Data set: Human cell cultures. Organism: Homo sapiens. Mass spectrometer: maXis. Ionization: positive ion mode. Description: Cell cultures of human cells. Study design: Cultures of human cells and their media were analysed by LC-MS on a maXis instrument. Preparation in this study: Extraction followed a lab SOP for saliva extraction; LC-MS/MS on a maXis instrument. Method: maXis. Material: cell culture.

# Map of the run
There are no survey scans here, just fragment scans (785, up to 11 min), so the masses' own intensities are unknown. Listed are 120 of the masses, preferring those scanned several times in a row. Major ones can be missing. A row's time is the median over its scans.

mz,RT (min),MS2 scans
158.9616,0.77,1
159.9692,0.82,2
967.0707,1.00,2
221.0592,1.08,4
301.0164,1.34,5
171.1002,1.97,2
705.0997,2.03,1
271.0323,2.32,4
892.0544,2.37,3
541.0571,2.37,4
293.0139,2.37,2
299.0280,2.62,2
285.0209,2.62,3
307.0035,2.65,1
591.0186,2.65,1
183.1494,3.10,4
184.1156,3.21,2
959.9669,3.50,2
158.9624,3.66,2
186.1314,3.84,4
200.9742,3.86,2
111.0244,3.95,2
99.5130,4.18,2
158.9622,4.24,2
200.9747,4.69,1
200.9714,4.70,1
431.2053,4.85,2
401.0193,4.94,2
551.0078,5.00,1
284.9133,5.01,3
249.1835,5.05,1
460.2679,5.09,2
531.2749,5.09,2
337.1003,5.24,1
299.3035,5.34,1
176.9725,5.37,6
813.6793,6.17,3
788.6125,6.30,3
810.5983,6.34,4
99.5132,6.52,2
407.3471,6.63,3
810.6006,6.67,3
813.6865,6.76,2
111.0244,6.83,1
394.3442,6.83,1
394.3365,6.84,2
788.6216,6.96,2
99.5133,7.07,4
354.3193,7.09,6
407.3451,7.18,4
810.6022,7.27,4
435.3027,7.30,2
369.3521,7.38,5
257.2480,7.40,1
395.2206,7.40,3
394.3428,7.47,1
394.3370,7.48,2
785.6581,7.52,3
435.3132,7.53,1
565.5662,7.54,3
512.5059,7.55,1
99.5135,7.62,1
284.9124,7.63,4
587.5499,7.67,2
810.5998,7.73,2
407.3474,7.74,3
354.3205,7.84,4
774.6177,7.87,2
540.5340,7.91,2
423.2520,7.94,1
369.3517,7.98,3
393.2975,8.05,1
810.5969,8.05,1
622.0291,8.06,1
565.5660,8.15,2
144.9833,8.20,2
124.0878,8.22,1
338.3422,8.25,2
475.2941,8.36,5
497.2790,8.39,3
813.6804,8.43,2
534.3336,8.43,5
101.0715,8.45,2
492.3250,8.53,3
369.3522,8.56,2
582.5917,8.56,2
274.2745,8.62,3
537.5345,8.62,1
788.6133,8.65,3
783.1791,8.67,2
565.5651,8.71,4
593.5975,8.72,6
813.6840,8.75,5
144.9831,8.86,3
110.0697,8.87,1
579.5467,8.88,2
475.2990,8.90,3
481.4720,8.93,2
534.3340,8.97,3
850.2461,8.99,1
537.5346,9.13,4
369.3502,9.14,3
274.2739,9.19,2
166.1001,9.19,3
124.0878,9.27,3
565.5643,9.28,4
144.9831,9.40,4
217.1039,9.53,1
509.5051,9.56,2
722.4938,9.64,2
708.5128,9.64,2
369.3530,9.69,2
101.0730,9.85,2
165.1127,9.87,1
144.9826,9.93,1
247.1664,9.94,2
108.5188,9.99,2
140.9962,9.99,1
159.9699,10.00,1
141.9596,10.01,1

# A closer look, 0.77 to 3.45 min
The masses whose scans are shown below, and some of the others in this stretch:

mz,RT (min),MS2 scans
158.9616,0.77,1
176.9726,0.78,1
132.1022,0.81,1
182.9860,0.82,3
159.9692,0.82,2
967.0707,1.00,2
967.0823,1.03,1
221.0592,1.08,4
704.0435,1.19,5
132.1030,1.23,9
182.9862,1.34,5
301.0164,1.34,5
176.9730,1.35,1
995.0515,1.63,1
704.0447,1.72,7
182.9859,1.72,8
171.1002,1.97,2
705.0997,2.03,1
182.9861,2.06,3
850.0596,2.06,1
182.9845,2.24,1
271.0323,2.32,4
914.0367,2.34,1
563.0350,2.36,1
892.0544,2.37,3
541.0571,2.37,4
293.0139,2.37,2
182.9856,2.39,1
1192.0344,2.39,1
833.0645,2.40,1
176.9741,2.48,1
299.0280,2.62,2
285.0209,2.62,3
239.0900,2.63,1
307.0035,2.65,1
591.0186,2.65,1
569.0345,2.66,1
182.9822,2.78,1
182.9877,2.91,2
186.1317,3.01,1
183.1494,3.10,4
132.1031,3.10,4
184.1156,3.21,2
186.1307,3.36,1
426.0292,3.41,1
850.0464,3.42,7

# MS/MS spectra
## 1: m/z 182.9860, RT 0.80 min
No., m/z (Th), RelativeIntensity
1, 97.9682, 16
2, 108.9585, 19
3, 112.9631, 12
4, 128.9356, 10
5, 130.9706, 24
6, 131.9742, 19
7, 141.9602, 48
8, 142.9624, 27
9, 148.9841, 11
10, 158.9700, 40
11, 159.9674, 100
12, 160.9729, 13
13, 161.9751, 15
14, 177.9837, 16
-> Reads as inorganic or metal-containing ion. A better scan would help confirm this.

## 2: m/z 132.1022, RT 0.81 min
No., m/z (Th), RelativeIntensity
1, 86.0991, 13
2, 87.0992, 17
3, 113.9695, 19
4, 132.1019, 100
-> Tentative composition C6H14NO2+.

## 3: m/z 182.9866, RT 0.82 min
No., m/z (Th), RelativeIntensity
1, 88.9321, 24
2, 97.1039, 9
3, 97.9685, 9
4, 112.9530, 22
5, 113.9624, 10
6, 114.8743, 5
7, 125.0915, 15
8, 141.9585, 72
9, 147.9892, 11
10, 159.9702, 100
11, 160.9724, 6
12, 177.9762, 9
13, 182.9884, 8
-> Reads as inorganic or metal-containing ion.

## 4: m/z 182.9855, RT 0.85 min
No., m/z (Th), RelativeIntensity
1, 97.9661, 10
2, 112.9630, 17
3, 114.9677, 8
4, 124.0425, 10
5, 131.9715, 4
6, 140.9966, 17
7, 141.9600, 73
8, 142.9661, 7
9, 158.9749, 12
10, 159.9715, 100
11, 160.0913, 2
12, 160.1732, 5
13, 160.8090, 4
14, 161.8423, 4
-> Reads as inorganic or metal-containing ion.

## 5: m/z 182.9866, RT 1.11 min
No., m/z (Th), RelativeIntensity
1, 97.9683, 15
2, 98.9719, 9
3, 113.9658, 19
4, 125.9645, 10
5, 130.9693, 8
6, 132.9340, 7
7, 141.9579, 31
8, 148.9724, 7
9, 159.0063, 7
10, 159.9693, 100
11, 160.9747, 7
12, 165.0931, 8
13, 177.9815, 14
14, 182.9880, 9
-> Reads as inorganic or metal-containing ion.

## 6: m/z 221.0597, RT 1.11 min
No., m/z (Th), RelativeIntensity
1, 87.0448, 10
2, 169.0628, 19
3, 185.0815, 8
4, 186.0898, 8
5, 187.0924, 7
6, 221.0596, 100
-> Ion C10H10ClN4+, likely [M+H]+ of C10H9ClN4; structure open. A better scan would help confirm this.
Peak assignments:
185.0815 C10H9N4+
221.0596 C10H10ClN4+ (precursor)

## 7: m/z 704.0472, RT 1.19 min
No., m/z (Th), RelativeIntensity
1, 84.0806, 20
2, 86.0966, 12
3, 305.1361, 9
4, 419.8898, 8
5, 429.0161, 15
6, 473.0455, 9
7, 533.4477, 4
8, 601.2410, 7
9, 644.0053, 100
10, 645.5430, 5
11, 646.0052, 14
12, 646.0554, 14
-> Unknown.

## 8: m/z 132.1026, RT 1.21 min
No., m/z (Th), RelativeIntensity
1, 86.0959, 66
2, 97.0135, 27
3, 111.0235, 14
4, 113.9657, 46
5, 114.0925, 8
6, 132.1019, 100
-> Ion C6H14NO2+, likely [M+H]+ of C6H13NO2; structure open.

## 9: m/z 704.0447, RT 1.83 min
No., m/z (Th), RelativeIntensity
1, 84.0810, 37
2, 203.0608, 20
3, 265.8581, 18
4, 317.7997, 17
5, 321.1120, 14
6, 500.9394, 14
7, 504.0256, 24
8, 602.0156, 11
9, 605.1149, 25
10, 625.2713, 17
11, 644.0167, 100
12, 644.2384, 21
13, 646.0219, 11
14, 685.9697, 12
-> Mass differences fit C2H4O2 to 644.0167.

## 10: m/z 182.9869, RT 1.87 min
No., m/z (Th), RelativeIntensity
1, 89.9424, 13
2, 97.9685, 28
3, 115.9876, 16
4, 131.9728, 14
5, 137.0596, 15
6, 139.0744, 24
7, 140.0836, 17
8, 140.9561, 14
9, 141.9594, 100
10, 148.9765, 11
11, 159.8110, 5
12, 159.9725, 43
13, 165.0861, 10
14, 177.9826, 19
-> Tentative composition C9H4NaOS+. A better scan would help confirm this. Much of the strong signal is not assigned to this ion.

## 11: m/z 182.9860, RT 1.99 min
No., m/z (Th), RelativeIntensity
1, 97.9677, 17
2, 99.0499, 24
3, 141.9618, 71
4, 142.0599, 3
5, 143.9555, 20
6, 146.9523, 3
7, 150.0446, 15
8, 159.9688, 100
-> Likely iron adduct ion: FeC5H7N2O2+.

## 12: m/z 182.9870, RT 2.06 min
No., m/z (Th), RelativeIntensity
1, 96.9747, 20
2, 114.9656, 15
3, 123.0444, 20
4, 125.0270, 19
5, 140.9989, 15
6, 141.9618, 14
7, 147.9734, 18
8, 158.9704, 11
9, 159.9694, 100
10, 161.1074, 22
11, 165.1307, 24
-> Tentative composition C9H4NaOS+. A better scan would help confirm this. Much of the strong signal is not assigned to this ion.

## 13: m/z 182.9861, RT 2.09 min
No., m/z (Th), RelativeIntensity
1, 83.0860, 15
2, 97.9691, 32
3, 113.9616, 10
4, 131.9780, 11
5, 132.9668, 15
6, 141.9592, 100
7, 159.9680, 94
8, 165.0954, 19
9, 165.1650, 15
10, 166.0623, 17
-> Reads as inorganic or metal-containing ion.

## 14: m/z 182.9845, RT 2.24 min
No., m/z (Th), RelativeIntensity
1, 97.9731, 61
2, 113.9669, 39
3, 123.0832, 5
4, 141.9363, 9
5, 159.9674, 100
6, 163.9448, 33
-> Reads as inorganic or metal-containing ion.

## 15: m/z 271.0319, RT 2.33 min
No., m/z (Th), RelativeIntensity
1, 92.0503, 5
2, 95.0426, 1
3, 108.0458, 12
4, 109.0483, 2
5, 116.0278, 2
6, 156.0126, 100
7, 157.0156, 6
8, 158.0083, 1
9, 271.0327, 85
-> Level 2: sulfamethizole | C9H10N4O2S2 | [M+H]+ | S(=O)(=O)(Nc1nnc(C)s1)c1ccc(N)cc1.
Peak assignments:
92.0503 C6H6N+ (*c1ccc(N)cc1)
108.0458 C6H6NO+
116.0278 C3H6N3S+
156.0126 C6H6NO2S+ (*S(=O)(=O)c1ccc(N)cc1)
158.0083 C6H8NS2+
271.0327 C9H11N4O2S2+ (precursor)

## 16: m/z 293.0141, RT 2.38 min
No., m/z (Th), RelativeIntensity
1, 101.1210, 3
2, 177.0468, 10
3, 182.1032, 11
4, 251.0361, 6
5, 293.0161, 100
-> Elutes with scan 15, and together they fit one molecule, C9H10N4O2S2, as [M+H]+ there and [M+Na]+ here. So this ion is probably C9H10N4NaO2S2+.

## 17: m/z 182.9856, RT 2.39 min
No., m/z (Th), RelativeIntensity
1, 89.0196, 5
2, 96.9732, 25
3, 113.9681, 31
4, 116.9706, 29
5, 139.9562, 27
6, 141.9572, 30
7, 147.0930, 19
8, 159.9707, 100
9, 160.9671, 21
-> Reads as inorganic or metal-containing ion. A better scan would help confirm this.

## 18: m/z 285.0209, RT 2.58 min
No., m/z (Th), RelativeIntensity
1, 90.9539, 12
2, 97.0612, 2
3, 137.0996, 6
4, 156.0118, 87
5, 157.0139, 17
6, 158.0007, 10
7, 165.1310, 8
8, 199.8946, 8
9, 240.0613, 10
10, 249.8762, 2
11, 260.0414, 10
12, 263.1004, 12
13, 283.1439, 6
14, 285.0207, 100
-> [M+H]+ of C10H9ClN4O2S; a weak lead is Sulfachloropyridazine, Nc1ccc(S(=O)(=O)Nc2ccc(Cl)nn2)cc1 or something close to it.
Peak assignments:
156.0118 C6H6NO2S+
285.0207 C10H10ClN4O2S+ (precursor)

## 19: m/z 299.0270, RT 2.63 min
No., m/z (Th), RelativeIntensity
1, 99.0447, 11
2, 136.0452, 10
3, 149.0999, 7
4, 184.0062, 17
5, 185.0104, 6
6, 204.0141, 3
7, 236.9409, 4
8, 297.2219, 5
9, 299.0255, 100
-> Tentative composition C10H11N4O3S2+. A better scan would help confirm this.

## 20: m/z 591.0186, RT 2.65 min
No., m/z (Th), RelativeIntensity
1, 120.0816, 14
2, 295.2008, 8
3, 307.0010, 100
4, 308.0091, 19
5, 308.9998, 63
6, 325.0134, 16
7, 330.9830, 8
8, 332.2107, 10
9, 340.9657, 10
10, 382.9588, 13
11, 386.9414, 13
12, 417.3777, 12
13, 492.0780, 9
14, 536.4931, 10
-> Comes out with scan 18, and the two masses fit one molecule, C10H9ClN4O2S, as [M+H]+ there and [2M+Na]+ here. Likely Sulfachloropyridazine, Nc1ccc(S(=O)(=O)Nc2ccc(Cl)nn2)cc1 (C10H9ClN4O2S, [2M+Na]+). Another ion of the same compound would help confirm this.
Peak assignments:
120.0816 C8H10N+

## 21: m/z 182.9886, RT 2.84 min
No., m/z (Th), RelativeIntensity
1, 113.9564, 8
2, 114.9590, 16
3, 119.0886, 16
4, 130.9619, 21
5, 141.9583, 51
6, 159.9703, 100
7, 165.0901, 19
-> Reads as inorganic or metal-containing ion.

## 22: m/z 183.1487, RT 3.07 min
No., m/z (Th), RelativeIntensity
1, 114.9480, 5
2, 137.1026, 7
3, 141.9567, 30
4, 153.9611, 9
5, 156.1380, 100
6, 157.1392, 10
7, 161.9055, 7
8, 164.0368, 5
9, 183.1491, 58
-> Ion C10H19N2O+, likely [M+H]+ of C10H18N2O; structure open. A better scan would help confirm this.
Peak assignments:
156.1380 C9H18NO+
183.1491 C10H19N2O+ (precursor)

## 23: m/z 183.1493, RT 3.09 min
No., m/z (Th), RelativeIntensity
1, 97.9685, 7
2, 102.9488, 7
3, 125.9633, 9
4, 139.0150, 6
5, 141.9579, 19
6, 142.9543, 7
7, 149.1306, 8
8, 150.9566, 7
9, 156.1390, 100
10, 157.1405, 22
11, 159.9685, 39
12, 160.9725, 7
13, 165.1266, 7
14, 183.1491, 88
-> Ion C10H19N2O+, likely [M+H]+ of C10H18N2O; structure open. A better scan would help confirm this.
Peak assignments:
156.1390 C9H18NO+
183.1491 C10H19N2O+ (precursor)

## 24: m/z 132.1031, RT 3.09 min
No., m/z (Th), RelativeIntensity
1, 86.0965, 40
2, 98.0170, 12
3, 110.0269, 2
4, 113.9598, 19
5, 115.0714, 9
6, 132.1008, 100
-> Mass differences fit CH2O2 to 86.0965.

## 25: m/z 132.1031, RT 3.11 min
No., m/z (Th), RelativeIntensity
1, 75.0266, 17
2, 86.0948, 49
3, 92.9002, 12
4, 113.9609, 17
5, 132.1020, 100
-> Composition C6H14NO2+; not identified further.

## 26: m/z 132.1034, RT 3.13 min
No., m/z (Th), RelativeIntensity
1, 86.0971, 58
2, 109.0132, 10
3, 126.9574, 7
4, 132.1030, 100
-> Ion C6H14NO2+, likely [M+H]+ of C6H13NO2; structure open. Class: Carboxylic acids and derivatives.
Peak assignments:
86.0971 C5H12N+
132.1030 C6H14NO2+ (precursor)
Ranked candidates for C6H13NO2 [M+H]+:
Isoleucine, CCC(C)C(N)C(=O)O 0.26
Leucine, CC(C)CC(N)C(=O)O 0.05
none of these 0.69

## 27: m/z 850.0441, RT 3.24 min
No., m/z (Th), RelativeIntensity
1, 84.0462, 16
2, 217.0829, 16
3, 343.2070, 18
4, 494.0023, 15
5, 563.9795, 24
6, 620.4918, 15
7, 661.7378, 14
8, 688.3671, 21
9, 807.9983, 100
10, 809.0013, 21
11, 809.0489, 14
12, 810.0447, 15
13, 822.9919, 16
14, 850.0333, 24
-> Mass differences fit C3H6 to 807.9983.

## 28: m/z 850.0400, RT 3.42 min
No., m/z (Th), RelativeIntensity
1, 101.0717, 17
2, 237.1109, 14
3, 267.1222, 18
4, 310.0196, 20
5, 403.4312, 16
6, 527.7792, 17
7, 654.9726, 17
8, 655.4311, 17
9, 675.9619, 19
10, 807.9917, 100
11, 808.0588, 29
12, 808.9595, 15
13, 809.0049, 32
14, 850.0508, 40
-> Mass differences fit C3H6 to 807.9917.

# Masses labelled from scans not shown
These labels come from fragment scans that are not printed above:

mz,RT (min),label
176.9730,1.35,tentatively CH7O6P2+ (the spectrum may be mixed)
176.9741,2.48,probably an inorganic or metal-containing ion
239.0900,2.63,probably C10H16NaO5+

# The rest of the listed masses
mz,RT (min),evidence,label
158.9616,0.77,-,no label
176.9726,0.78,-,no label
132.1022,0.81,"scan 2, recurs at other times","tentatively C6H14NO2+ (perhaps background, or a peak's tail)"
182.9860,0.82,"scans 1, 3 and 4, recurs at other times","probably an inorganic or metal-containing ion (perhaps background, or a peak's tail)"
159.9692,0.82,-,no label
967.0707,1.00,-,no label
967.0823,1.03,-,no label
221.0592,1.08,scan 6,probably C10H9ClN4 [M+H]+
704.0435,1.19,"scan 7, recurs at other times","no label (perhaps background, or a peak's tail)"
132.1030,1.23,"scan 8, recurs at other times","probably C6H13NO2 [M+H]+ (perhaps background, or a peak's tail)"
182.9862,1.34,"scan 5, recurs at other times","probably an inorganic or metal-containing ion (perhaps background, or a peak's tail)"
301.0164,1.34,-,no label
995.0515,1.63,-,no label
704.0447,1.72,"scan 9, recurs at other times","no label (perhaps background, or a peak's tail)"
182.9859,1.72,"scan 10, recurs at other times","tentatively C9H4NaOS+ (the spectrum may be mixed) (perhaps background, or a peak's tail)"
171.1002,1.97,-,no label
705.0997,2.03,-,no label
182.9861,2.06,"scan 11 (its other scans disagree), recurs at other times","probably an iron adduct ion (perhaps background, or a peak's tail)"
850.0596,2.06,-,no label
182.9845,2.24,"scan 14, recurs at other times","probably an inorganic or metal-containing ion (perhaps background, or a peak's tail)"
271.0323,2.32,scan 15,"putatively sulfamethizole, C9H10N4O2S2 [M+H]+, often an added standard"
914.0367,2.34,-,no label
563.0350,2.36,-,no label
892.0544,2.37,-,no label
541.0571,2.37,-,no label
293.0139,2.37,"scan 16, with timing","probably [M+Na]+ of the molecule that gives 271.0323 (putatively sulfamethizole), often an added standard"
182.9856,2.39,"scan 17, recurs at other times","probably an inorganic or metal-containing ion (perhaps background, or a peak's tail)"
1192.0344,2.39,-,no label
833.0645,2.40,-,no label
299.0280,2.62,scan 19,tentatively C10H11N4O3S2+
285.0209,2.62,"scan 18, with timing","probably [M+H]+ of the molecule that gives 591.0186 (likely Sulfachloropyridazine), often an added standard"
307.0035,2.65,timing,"probably [M+Na]+ of the molecule that gives 591.0186 (likely Sulfachloropyridazine), often an added standard"
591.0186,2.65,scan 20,"likely Sulfachloropyridazine, C10H9ClN4O2S [2M+Na]+, often an added standard"
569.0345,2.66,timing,"probably [2M+H]+ of the molecule that gives 591.0186 (likely Sulfachloropyridazine), often an added standard"
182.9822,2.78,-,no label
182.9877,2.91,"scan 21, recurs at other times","probably an inorganic or metal-containing ion (perhaps background, or a peak's tail)"
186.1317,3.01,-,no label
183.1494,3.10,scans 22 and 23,probably C10H18N2O [M+H]+
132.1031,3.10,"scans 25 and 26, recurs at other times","probably C6H13NO2 [M+H]+ (perhaps background, or a peak's tail)"
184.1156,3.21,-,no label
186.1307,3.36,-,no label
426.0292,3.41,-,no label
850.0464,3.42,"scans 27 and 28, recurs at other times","no label (perhaps background, or a peak's tail)"

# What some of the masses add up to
- At 2.32 min, 2 masses probably come from one molecule, putatively sulfamethizole (C9H10N4O2S2), often an added standard: 271.0323 [M+H]+ and 293.0139 [M+Na]+.
- At 2.65 min, 4 masses probably come from one molecule, likely Sulfachloropyridazine (C10H9ClN4O2S), often an added standard: 591.0186 [2M+Na]+, 285.0209 [M+H]+, 307.0035 [M+Na]+ and 569.0345 [2M+H]+.